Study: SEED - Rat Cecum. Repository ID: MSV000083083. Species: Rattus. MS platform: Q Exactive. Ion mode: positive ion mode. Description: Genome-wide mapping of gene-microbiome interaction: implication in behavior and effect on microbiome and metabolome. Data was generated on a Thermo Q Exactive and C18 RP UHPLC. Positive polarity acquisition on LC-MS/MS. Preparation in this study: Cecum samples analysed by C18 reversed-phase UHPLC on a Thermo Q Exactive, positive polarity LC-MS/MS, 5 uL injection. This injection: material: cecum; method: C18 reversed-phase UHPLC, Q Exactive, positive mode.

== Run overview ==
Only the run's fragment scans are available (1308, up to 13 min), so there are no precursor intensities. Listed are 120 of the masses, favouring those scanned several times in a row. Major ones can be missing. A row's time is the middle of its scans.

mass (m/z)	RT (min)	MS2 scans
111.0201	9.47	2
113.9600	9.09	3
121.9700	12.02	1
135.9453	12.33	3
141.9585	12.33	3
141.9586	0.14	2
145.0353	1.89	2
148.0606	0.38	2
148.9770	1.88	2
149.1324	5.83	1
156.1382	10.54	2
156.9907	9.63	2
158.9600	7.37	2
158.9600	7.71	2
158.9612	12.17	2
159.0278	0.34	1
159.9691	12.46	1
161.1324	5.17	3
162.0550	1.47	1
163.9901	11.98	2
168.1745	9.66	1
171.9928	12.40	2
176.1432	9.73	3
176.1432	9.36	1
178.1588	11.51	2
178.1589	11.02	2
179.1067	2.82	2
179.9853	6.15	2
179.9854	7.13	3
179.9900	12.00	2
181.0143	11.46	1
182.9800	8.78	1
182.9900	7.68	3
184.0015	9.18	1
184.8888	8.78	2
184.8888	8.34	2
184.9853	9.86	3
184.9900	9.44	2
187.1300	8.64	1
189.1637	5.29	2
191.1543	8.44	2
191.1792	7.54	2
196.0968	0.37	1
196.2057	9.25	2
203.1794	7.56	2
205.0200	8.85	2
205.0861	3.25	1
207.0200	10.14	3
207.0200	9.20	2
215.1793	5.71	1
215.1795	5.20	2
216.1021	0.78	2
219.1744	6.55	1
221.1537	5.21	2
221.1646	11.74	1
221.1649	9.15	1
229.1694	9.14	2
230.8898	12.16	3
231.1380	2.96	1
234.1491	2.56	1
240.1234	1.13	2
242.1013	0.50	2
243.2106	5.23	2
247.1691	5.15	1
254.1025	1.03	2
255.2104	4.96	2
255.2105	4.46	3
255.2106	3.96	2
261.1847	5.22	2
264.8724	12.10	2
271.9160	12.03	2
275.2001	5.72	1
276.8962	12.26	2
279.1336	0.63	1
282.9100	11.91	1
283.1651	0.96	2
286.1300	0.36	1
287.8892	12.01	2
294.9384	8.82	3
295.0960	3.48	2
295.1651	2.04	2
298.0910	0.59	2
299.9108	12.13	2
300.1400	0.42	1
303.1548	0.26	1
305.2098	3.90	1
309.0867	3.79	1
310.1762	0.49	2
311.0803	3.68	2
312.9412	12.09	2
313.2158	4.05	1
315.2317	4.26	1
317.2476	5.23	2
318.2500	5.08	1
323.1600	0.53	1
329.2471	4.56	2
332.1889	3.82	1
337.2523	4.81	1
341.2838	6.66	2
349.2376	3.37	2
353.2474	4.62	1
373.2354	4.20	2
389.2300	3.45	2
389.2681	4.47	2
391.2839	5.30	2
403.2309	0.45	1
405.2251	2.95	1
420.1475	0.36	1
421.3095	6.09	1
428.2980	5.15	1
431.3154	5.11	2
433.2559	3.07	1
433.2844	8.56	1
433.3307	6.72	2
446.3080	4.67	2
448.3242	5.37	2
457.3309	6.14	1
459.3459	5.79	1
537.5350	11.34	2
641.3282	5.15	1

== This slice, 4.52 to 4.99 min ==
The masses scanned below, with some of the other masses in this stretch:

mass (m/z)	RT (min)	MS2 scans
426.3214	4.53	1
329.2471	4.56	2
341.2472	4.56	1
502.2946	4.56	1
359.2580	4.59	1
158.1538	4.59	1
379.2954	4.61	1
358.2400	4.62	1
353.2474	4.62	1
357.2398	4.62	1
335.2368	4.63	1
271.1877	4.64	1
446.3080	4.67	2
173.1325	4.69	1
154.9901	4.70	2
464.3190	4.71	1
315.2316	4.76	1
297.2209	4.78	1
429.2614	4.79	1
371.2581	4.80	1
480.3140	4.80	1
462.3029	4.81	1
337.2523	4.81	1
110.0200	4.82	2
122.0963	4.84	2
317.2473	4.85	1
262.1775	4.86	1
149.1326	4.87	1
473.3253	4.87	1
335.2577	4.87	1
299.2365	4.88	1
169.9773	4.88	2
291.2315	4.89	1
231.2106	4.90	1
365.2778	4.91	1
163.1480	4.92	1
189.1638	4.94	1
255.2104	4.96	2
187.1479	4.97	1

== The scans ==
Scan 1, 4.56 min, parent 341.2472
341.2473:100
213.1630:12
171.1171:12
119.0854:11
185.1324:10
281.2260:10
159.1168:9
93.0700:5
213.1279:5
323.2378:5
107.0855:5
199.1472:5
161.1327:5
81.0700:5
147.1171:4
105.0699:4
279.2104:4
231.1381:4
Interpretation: Composition C23H33O2+; not identified further. Confidence 1.00.
Peaks: m/z 341.2473 precursor; m/z 323.2378 C23H31O+ (H2O lost); m/z 281.2260 C21H29+ (C2H4O2 lost); m/z 279.2104 C21H27+ (C2H6O2 lost); m/z 231.1381 C15H19O2+; m/z 213.1630 C16H21+; m/z 213.1279 C15H17O+; m/z 199.1472 C15H19+; m/z 185.1324 C14H17+; m/z 171.1171 C13H15+; m/z 161.1327 C12H17+; m/z 159.1168 C12H15+; m/z 147.1171 C11H15+; m/z 119.0854 C9H11+; m/z 107.0855 C8H11+; m/z 105.0699 C8H9+; m/z 93.0700 C7H9+; m/z 81.0700 C6H9+

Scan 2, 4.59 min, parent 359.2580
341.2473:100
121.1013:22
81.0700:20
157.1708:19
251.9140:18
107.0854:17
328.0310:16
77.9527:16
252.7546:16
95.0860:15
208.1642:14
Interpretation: Composition C23H35O3+; not identified further. Confidence 0.98.
Chance of each structure for C23H34O3 [M+H]+: CC(=O)C1CCC2(C)C(CCC3C4CCC(C(C)=O)C4(C)CC(=O)C32)C1 0.10; CC=C1C(=O)C2C3CCC(CC(=O)O)C3(C)CCC2C2(C)CCCCC12 0.05; none of these 0.85
Peaks: m/z 341.2473 C23H33O2+ (H2O lost); m/z 121.1013 C9H13+; m/z 107.0854 C8H11+; m/z 95.0860 C7H11+; m/z 81.0700 C6H9+

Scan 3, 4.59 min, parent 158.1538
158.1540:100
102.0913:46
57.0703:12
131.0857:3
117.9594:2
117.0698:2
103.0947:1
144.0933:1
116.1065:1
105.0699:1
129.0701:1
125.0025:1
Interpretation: C9H20NO+; most likely C9H19NO as [M+H]+. No structure assigned. Confidence 0.98.
Peaks: m/z 158.1540 precursor; m/z 102.0913 C5H12NO+ (C4H8 lost); m/z 57.0703 C4H9+

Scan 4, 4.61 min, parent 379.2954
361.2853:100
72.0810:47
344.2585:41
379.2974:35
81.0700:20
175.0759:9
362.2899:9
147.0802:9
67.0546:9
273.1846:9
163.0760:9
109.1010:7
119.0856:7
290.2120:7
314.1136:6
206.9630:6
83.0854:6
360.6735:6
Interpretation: C22H39N2O3+; most likely C22H38N2O3 as [M+H]+. No structure assigned. Confidence 0.88.
Peaks: m/z 379.2974 precursor; m/z 361.2853 C22H37N2O2+ (H2O lost); m/z 344.2585 C22H34NO2+ (H2O + NH3 lost); m/z 290.2120 C18H28NO2+ (C4H11NO lost); m/z 175.0759 C11H11O2+; m/z 163.0760 C10H11O2+; m/z 147.0802 C10H11O+; m/z 119.0856 C9H11+; m/z 109.1010 C8H13+; m/z 83.0854 C6H11+; m/z 81.0700 C6H9+; m/z 72.0810 C4H10N+; m/z 67.0546 C5H7+

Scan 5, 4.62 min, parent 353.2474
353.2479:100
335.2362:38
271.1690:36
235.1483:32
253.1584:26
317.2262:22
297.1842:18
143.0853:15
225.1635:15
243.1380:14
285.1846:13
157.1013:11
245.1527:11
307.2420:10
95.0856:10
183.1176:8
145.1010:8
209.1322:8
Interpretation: Composition C24H33O2+; not identified further. Confidence 0.99.
Peaks: m/z 353.2479 precursor; m/z 335.2362 C24H31O+ (H2O lost); m/z 317.2262 C24H29+ (2 H2O lost); m/z 307.2420 C23H31+ (CH2O2 lost); m/z 297.1842 C20H25O2+ (C4H8 lost); m/z 285.1846 C19H25O2+ (C5H8 lost); m/z 271.1690 C18H23O2+ (C6H10 lost); m/z 253.1584 C18H21O+; m/z 245.1527 C16H21O2+; m/z 243.1380 C16H19O2+; m/z 235.1483 C18H19+; m/z 225.1635 C17H21+; m/z 209.1322 C16H17+; m/z 183.1176 C14H15+; m/z 157.1013 C12H13+; m/z 145.1010 C11H13+; m/z 143.0853 C11H11+; m/z 95.0856 C7H11+

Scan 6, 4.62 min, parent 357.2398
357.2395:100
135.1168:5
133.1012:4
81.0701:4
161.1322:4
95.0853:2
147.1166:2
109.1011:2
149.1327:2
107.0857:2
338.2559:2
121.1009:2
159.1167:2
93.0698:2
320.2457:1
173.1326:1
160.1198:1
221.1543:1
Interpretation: Ion formula probably C21H34NaO3+. A better scan would help confirm this. Confidence 0.69.
Chance of each structure for C21H34O3 [M+Na]+: CC(=O)C1(O)CCC2C3CCC4CC(O)CCC4(C)C3CCC21C 0.14; none of these 0.86
Peaks: m/z 357.2395 precursor; m/z 221.1543 C14H21O2+; m/z 173.1326 C13H17+; m/z 161.1322 C12H17+; m/z 159.1167 C12H15+; m/z 149.1327 C11H17+; m/z 147.1166 C11H15+; m/z 135.1168 C10H15+; m/z 133.1012 C10H13+; m/z 121.1009 C9H13+; m/z 109.1011 C8H13+; m/z 107.0857 C8H11+; m/z 95.0853 C7H11+; m/z 93.0698 C7H9+; m/z 81.0701 C6H9+

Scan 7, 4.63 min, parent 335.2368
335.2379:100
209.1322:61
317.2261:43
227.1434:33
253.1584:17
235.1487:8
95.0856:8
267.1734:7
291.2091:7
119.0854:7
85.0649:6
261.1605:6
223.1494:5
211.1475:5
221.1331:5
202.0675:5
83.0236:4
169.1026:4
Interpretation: Ion formula probably C24H31O+. Confidence 0.85.
Peaks: m/z 335.2379 precursor; m/z 317.2261 C24H29+ (H2O lost); m/z 267.1734 C19H23O+ (C5H8 lost); m/z 253.1584 C18H21O+ (C6H10 lost); m/z 235.1487 C18H19+; m/z 227.1434 C16H19O+; m/z 221.1331 C17H17+; m/z 211.1475 C16H19+; m/z 209.1322 C16H17+; m/z 119.0854 C9H11+; m/z 95.0856 C7H11+; m/z 85.0649 C5H9O+

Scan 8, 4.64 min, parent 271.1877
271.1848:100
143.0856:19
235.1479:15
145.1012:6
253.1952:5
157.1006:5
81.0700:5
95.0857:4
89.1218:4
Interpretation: Reads as inorganic or metal-containing ion. A better scan would help confirm this. Confidence 0.78.

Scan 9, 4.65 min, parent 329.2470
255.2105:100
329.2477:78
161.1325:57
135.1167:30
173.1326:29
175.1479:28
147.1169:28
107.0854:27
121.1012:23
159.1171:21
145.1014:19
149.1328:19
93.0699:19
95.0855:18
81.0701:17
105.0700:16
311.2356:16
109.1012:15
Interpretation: Composition C22H33O2+; not identified further. Confidence 1.00.
Peaks: m/z 329.2477 precursor; m/z 311.2356 C22H31O+ (H2O lost); m/z 255.2105 C19H27+ (C3H6O2 lost); m/z 175.1479 C13H19+; m/z 173.1326 C13H17+; m/z 161.1325 C12H17+; m/z 159.1171 C12H15+; m/z 149.1328 C11H17+; m/z 147.1169 C11H15+; m/z 145.1014 C11H13+; m/z 135.1167 C10H15+; m/z 121.1012 C9H13+; m/z 109.1012 C8H13+; m/z 107.0854 C8H11+; m/z 105.0700 C8H9+; m/z 95.0855 C7H11+; m/z 93.0699 C7H9+; m/z 81.0701 C6H9+

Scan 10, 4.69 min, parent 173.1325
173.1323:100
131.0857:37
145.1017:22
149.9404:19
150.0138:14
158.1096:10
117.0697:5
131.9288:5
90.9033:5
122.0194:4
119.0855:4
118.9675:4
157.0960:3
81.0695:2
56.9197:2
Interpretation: Composition C13H17+; not identified further. Possibly formed in the source. Confidence 1.00.
Peaks: m/z 173.1323 precursor; m/z 158.1096 C12H14+•; m/z 145.1017 C11H13+ (C2H4 lost); m/z 131.0857 C10H11+ (C3H6 lost); m/z 119.0855 C9H11+ (C4H6 lost); m/z 117.0697 C9H9+ (C4H8 lost); m/z 81.0695 C6H9+ (C7H8 lost)

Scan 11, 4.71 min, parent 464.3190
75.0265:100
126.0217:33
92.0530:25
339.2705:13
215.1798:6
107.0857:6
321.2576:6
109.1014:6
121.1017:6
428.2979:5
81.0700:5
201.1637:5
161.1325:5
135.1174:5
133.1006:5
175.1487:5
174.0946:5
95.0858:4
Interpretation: Ion formula probably C27H46NO3S+. Confidence 0.69.
Chance of each structure: CSCCNC(=O)CCC(C)C1CCC2C3C(O)CC4CC(=O)CCC4(C)C3CCC12C as [M+H]+ (in silico) 0.11; CSCCNC(=O)CCC(C)C1CCC2C3C(O)C(O)C4CC(O)CCC4(C)C3CCC12C as [M+H-H2O]+ 0.04; none of these 0.85
Peaks: m/z 428.2979 C27H42NOS+ (2 H2O lost); m/z 339.2705 C21H39OS+; m/z 321.2576 C24H33+; m/z 215.1798 C16H23+; m/z 201.1637 C15H21+; m/z 175.1487 C13H19+; m/z 174.0946 C8H16NOS+; m/z 161.1325 C12H17+; m/z 135.1174 C10H15+; m/z 133.1006 C10H13+; m/z 126.0217 C2H8NO3S+; m/z 121.1017 C9H13+; m/z 109.1014 C8H13+; m/z 107.0857 C8H11+; m/z 95.0858 C7H11+; m/z 92.0530 C3H10NS+; m/z 81.0700 C6H9+; m/z 75.0265 C3H7S+

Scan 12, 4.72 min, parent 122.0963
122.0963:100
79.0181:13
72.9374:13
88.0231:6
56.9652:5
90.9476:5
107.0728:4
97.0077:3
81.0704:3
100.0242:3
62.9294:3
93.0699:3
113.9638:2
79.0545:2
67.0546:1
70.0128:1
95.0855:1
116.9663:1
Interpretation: Composition C8H12N+; not identified further. A better scan would help confirm this.

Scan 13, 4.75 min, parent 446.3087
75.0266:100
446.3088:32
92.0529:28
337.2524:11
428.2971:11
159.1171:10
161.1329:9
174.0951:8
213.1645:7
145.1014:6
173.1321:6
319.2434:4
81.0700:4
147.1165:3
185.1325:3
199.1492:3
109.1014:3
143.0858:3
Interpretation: Ion formula probably C27H44NO2S+. Confidence 0.72.
Chance of each structure: CSCCNC(=O)CCC(C)C1CCC2C3C(O)C(O)C4CC(O)CCC4(C)C3CCC12C as [M+H-2H2O]+ 0.17; CSCCNC(=O)CCC(C)C1CCC2C3C(O)CC4CC(=O)CCC4(C)C3CCC12C as [M+H-H2O]+ (in silico) 0.06; none of these 0.77
Peaks: m/z 446.3088 precursor; m/z 428.2971 C27H42NOS+ (H2O lost); m/z 337.2524 C24H33O+; m/z 213.1645 C16H21+; m/z 174.0951 C8H16NOS+; m/z 173.1321 C13H17+; m/z 161.1329 C12H17+; m/z 159.1171 C12H15+; m/z 145.1014 C11H13+; m/z 92.0529 C3H10NS+; m/z 75.0266 C3H7S+

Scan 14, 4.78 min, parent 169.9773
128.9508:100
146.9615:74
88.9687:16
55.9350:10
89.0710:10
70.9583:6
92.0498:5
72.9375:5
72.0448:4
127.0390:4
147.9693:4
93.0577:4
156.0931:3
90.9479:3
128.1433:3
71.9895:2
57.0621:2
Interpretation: Reads as inorganic or metal-containing ion. Confidence 0.80.

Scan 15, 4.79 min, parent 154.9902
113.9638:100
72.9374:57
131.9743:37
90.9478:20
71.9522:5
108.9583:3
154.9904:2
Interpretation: Reads as inorganic or metal-containing ion. Confidence 0.80.

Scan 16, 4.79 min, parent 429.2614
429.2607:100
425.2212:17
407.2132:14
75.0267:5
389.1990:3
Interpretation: Ion formula probably C24H38NaO5+. A better scan would help confirm this.

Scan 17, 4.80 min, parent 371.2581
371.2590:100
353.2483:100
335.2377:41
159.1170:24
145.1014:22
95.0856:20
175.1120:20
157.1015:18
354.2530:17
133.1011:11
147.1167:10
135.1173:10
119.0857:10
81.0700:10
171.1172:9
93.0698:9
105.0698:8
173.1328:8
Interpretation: Composition C24H35O3+; not identified further. Confidence 1.00.
Peaks: m/z 371.2590 precursor; m/z 353.2483 C24H33O2+ (H2O lost); m/z 335.2377 C24H31O+ (2 H2O lost); m/z 175.1120 C12H15O+; m/z 173.1328 C13H17+; m/z 171.1172 C13H15+; m/z 159.1170 C12H15+; m/z 157.1015 C12H13+; m/z 147.1167 C11H15+; m/z 145.1014 C11H13+; m/z 135.1173 C10H15+; m/z 133.1011 C10H13+; m/z 119.0857 C9H11+; m/z 105.0698 C8H9+; m/z 95.0856 C7H11+; m/z 93.0698 C7H9+; m/z 81.0700 C6H9+

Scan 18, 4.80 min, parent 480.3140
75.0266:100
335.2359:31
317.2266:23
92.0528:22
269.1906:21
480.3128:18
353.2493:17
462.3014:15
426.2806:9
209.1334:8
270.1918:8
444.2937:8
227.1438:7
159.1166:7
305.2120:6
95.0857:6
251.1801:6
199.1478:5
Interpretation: Composition C27H46NO4S+; not identified further. Confidence 1.00. Likely class: Steroids and steroid derivatives.
Peaks: m/z 480.3128 precursor; m/z 462.3014 C27H44NO3S+ (H2O lost); m/z 444.2937 C27H42NO2S+ (2 H2O lost); m/z 335.2359 C24H31O+; m/z 317.2266 C24H29+; m/z 305.2120 C19H29O3+; m/z 269.1906 C19H25O+; m/z 251.1801 C19H23+; m/z 227.1438 C16H19O+; m/z 209.1334 C16H17+; m/z 199.1478 C15H19+; m/z 159.1166 C12H15+; m/z 95.0857 C7H11+; m/z 92.0528 C3H10NS+; m/z 75.0266 C3H7S+

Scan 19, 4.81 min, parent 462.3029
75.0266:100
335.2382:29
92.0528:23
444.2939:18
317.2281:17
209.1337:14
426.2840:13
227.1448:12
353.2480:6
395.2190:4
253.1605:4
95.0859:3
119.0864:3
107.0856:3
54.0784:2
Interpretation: Tentatively CSCCNC(=O)CCC(C)C1CCC2C3C(=O)CC4CC(O)CCC4(C)C3CC(O)C12C (C27H45NO4S, [M+H-H2O]+). Confidence 0.58.
Chance of each structure for C27H45NO4S [M+H-H2O]+: CSCCNC(=O)CCC(C)C1CCC2C3C(=O)CC4CC(O)CCC4(C)C3CC(O)C12C 0.58; none of these 0.42
Peaks: m/z 444.2939 C27H42NO2S+ (H2O lost); m/z 426.2840 C27H40NOS+ (2 H2O lost); m/z 353.2480 C24H33O2+; m/z 335.2382 C24H31O+; m/z 317.2281 C24H29+; m/z 209.1337 C16H17+; m/z 92.0528 C3H10NS+; m/z 75.0266 C3H7S+

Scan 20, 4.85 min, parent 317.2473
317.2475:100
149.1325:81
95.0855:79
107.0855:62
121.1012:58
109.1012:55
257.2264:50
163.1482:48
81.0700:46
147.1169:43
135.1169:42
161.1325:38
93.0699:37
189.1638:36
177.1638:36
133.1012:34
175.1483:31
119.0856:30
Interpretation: Composition C21H33O2+; not identified further. Confidence 1.00.
Peaks: m/z 317.2475 precursor; m/z 257.2264 C19H29+ (C2H4O2 lost); m/z 189.1638 C14H21+; m/z 177.1638 C13H21+; m/z 175.1483 C13H19+; m/z 163.1482 C12H19+; m/z 161.1325 C12H17+; m/z 149.1325 C11H17+; m/z 147.1169 C11H15+; m/z 135.1169 C10H15+; m/z 133.1012 C10H13+; m/z 121.1012 C9H13+; m/z 119.0856 C9H11+; m/z 109.1012 C8H13+; m/z 107.0855 C8H11+; m/z 95.0855 C7H11+; m/z 93.0699 C7H9+; m/z 81.0700 C6H9+

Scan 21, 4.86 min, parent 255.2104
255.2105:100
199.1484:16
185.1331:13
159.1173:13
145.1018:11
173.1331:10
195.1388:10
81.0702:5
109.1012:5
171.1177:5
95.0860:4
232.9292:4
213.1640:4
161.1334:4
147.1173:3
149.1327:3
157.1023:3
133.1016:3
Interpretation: Composition C19H27+; not identified further. Confidence 0.96.
Peaks: m/z 255.2105 precursor; m/z 213.1640 C16H21+ (C3H6 lost); m/z 199.1484 C15H19+ (C4H8 lost); m/z 185.1331 C14H17+ (C5H10 lost); m/z 173.1331 C13H17+ (C6H10 lost); m/z 171.1177 C13H15+ (C6H12 lost); m/z 161.1334 C12H17+ (C7H10 lost); m/z 159.1173 C12H15+ (C7H12 lost); m/z 149.1327 C11H17+; m/z 147.1173 C11H15+; m/z 145.1018 C11H13+; m/z 133.1016 C10H13+; m/z 109.1012 C8H13+; m/z 95.0860 C7H11+; m/z 81.0702 C6H9+

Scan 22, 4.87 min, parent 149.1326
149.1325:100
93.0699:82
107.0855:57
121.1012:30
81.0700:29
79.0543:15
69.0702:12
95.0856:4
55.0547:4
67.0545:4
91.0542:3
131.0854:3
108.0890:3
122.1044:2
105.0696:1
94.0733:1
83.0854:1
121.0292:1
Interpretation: Composition C11H17+; not identified further. Confidence 1.00.
Peaks: m/z 149.1325 precursor; m/z 121.1012 C9H13+ (C2H4 lost); m/z 107.0855 C8H11+ (C3H6 lost); m/z 95.0856 C7H11+ (C4H6 lost); m/z 93.0699 C7H9+ (C4H8 lost); m/z 91.0542 C7H7+ (C4H10 lost); m/z 81.0700 C6H9+ (C5H8 lost); m/z 79.0543 C6H7+ (C5H10 lost); m/z 69.0702 C5H9+ (C6H8 lost); m/z 67.0545 C5H7+ (C6H10 lost); m/z 55.0547 C4H7+ (C7H10 lost)

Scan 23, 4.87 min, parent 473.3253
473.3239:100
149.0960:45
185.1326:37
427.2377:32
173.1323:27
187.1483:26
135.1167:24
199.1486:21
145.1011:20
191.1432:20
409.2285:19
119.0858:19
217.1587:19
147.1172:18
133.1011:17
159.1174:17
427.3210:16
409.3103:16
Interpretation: C29H45O5+; most likely C29H44O5 as [M+H]+. No structure assigned. A better scan would help confirm this. Confidence 0.83.
Peaks: m/z 473.3239 precursor; m/z 427.3210 C28H43O3+ (CH2O2 lost); m/z 409.3103 C28H41O2+ (CH2O2 + H2O lost); m/z 217.1587 C15H21O+; m/z 199.1486 C15H19+; m/z 191.1432 C13H19O+; m/z 187.1483 C14H19+; m/z 185.1326 C14H17+; m/z 173.1323 C13H17+; m/z 159.1174 C12H15+; m/z 149.0960 C10H13O+; m/z 147.1172 C11H15+; m/z 145.1011 C11H13+; m/z 135.1167 C10H15+; m/z 133.1011 C10H13+; m/z 119.0858 C9H11+

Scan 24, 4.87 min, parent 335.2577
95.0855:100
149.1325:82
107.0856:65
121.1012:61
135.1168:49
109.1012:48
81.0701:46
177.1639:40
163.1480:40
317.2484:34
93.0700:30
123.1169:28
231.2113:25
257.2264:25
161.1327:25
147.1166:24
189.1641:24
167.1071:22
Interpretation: Composition C21H35O3+; not identified further. Confidence 1.00.
Peaks: m/z 317.2484 C21H33O2+ (H2O lost); m/z 257.2264 C19H29+ (C2H6O3 lost); m/z 231.2113 C17H27+; m/z 189.1641 C14H21+; m/z 177.1639 C13H21+; m/z 167.1071 C10H15O2+; m/z 163.1480 C12H19+; m/z 161.1327 C12H17+; m/z 149.1325 C11H17+; m/z 147.1166 C11H15+; m/z 135.1168 C10H15+; m/z 123.1169 C9H15+; m/z 121.1012 C9H13+; m/z 109.1012 C8H13+; m/z 107.0856 C8H11+; m/z 95.0855 C7H11+; m/z 93.0700 C7H9+; m/z 81.0701 C6H9+

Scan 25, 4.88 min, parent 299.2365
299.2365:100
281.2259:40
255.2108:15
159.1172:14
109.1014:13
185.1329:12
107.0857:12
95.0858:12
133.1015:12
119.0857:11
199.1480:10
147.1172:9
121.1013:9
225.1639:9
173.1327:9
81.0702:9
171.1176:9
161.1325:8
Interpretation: Composition C21H31O+; not identified further. Confidence 1.00.
Peaks: m/z 299.2365 precursor; m/z 281.2259 C21H29+ (H2O lost); m/z 255.2108 C19H27+ (C2H4O lost); m/z 225.1639 C17H21+ (C4H10O lost); m/z 199.1480 C15H19+; m/z 185.1329 C14H17+; m/z 173.1327 C13H17+; m/z 171.1176 C13H15+; m/z 161.1325 C12H17+; m/z 159.1172 C12H15+; m/z 147.1172 C11H15+; m/z 133.1015 C10H13+; m/z 121.1013 C9H13+; m/z 119.0857 C9H11+; m/z 109.1014 C8H13+; m/z 107.0857 C8H11+; m/z 95.0858 C7H11+; m/z 81.0702 C6H9+

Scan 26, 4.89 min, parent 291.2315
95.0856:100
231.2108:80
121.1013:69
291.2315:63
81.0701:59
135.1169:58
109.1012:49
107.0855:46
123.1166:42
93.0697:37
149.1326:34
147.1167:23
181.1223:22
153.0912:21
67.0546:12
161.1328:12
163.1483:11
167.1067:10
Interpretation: Composition C19H31O2+; not identified further. Confidence 0.99.
Chance of each structure: CC12CCC3C(CCC4CCCCC43C)C1CC(=O)OC2 as [M+H]+ 0.24; CC1(O)CCC2C(CCC3CCCCC32C)C1CCC(=O)O as [M+H-H2O]+ 0.03; none of these 0.73
Peaks: m/z 291.2315 precursor; m/z 231.2108 C17H27+ (C2H4O2 lost); m/z 181.1223 C11H17O2+; m/z 167.1067 C10H15O2+; m/z 163.1483 C12H19+; m/z 161.1328 C12H17+; m/z 153.0912 C9H13O2+; m/z 149.1326 C11H17+; m/z 147.1167 C11H15+; m/z 135.1169 C10H15+; m/z 123.1166 C9H15+; m/z 121.1013 C9H13+; m/z 109.1012 C8H13+; m/z 107.0855 C8H11+; m/z 95.0856 C7H11+; m/z 93.0697 C7H9+; m/z 81.0701 C6H9+; m/z 67.0546 C5H7+

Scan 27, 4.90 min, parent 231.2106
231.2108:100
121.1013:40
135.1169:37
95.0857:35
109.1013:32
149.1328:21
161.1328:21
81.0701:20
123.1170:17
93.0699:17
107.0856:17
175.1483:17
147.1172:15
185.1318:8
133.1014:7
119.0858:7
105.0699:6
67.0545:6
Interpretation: Composition C17H27+; not identified further. Confidence 1.00.
Chance of each structure for C17H28O [M+H-H2O]+: OC1(C2CCC3CCCCC3C2)C2CCCCC21 0.11; 8-(cyclohepten-1-yl)spiro[4.5]decan-8-ol, OC1(C2=CCCCCC2)CCC2(CCCC2)CC1 0.05; di(cycloocten-1-yl)methanol, OC(C1=CCCCCCC1)C1=CCCCCCC1 0.04; none of these 0.80
Peaks: m/z 231.2108 precursor; m/z 175.1483 C13H19+ (C4H8 lost); m/z 161.1328 C12H17+ (C5H10 lost); m/z 149.1328 C11H17+ (C6H10 lost); m/z 147.1172 C11H15+ (C6H12 lost); m/z 135.1169 C10H15+ (C7H12 lost); m/z 133.1014 C10H13+ (C7H14 lost); m/z 123.1170 C9H15+; m/z 121.1013 C9H13+; m/z 119.0858 C9H11+; m/z 109.1013 C8H13+; m/z 107.0856 C8H11+; m/z 105.0699 C8H9+; m/z 95.0857 C7H11+; m/z 93.0699 C7H9+; m/z 81.0701 C6H9+; m/z 67.0545 C5H7+

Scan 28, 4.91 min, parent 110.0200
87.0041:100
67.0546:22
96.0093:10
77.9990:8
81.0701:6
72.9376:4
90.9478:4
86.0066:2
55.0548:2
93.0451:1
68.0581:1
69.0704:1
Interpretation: Reads as inorganic or metal-containing ion. A better scan would help confirm this. Confidence 0.90.

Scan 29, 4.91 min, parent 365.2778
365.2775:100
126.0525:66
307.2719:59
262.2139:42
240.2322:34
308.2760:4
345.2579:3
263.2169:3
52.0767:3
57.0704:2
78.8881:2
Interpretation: Lauramidopropyl betaine, CCCCCCCCCCCC(=O)NCCC[N+](C)(C)CC(=O)[O-] or a close isomer (C19H38N2O3, [M+Na]+). Confidence 0.94.
Peaks: m/z 365.2775 precursor; m/z 307.2719 C17H36N2NaO+ (C2H2O2 lost); m/z 262.2139 C15H29NNaO+; m/z 240.2322 C15H30NO+; m/z 126.0525 C4H9NNaO2+

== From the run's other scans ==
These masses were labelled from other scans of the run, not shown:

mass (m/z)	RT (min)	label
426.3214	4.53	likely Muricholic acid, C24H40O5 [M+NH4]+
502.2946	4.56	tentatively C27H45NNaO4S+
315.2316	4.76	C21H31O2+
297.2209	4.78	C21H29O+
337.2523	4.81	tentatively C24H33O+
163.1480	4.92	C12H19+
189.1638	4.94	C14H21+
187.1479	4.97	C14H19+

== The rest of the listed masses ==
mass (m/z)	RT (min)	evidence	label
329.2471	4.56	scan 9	C22H33O2+
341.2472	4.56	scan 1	C23H33O2+
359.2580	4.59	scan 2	C23H35O3+
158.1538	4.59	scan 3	probably C9H19NO [M+H]+
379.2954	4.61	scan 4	probably C22H38N2O3 [M+H]+
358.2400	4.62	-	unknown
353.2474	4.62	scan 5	C24H33O2+
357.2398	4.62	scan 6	tentatively C21H34NaO3+
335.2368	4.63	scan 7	tentatively C24H31O+
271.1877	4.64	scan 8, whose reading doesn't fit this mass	unknown
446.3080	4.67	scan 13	tentatively C27H44NO2S+
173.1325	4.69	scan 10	C13H17+
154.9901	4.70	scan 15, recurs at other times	probably an inorganic or metal-containing ion (perhaps background, or a peak's tail)
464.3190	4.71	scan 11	tentatively C27H46NO3S+
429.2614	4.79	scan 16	tentatively C24H38NaO5+
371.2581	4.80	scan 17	C24H35O3+
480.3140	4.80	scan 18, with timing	probably [M+H]+ of the molecule that gives 462.3029 (C27H45NO4S)
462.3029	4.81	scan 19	tentatively CSCCNC(=O)CCC(C)C1CCC2C3C(=O)CC4CC(O)CCC4(C)C3CC(O)C12C, C27H45NO4S [M+H-H2O]+
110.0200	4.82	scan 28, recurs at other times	probably an inorganic or metal-containing ion (perhaps background, or a peak's tail)
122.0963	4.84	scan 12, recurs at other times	probably C8H12N+ (perhaps background, or a peak's tail)
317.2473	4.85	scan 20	C21H33O2+
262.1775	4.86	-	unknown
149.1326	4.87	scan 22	C11H17+
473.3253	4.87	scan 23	probably C29H44O5 [M+H]+
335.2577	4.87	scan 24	C21H35O3+
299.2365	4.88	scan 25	C21H31O+
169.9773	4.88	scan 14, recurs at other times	probably an inorganic or metal-containing ion (perhaps background, or a peak's tail)
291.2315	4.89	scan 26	C19H31O2+
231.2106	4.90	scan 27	C17H27+
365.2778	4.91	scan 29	Lauramidopropyl betaine or an isomer, C19H38N2O3 [M+Na]+, usually a lab contaminant
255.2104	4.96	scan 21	C19H27+

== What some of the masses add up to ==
- At 4.81 min, 2 masses probably come from one molecule, tentatively CSCCNC(=O)CCC(C)C1CCC2C3C(=O)CC4CC(O)CCC4(C)C3CC(O)C12C (C27H45NO4S): 462.3029 [M+H-H2O]+ and 480.3140 [M+H]+.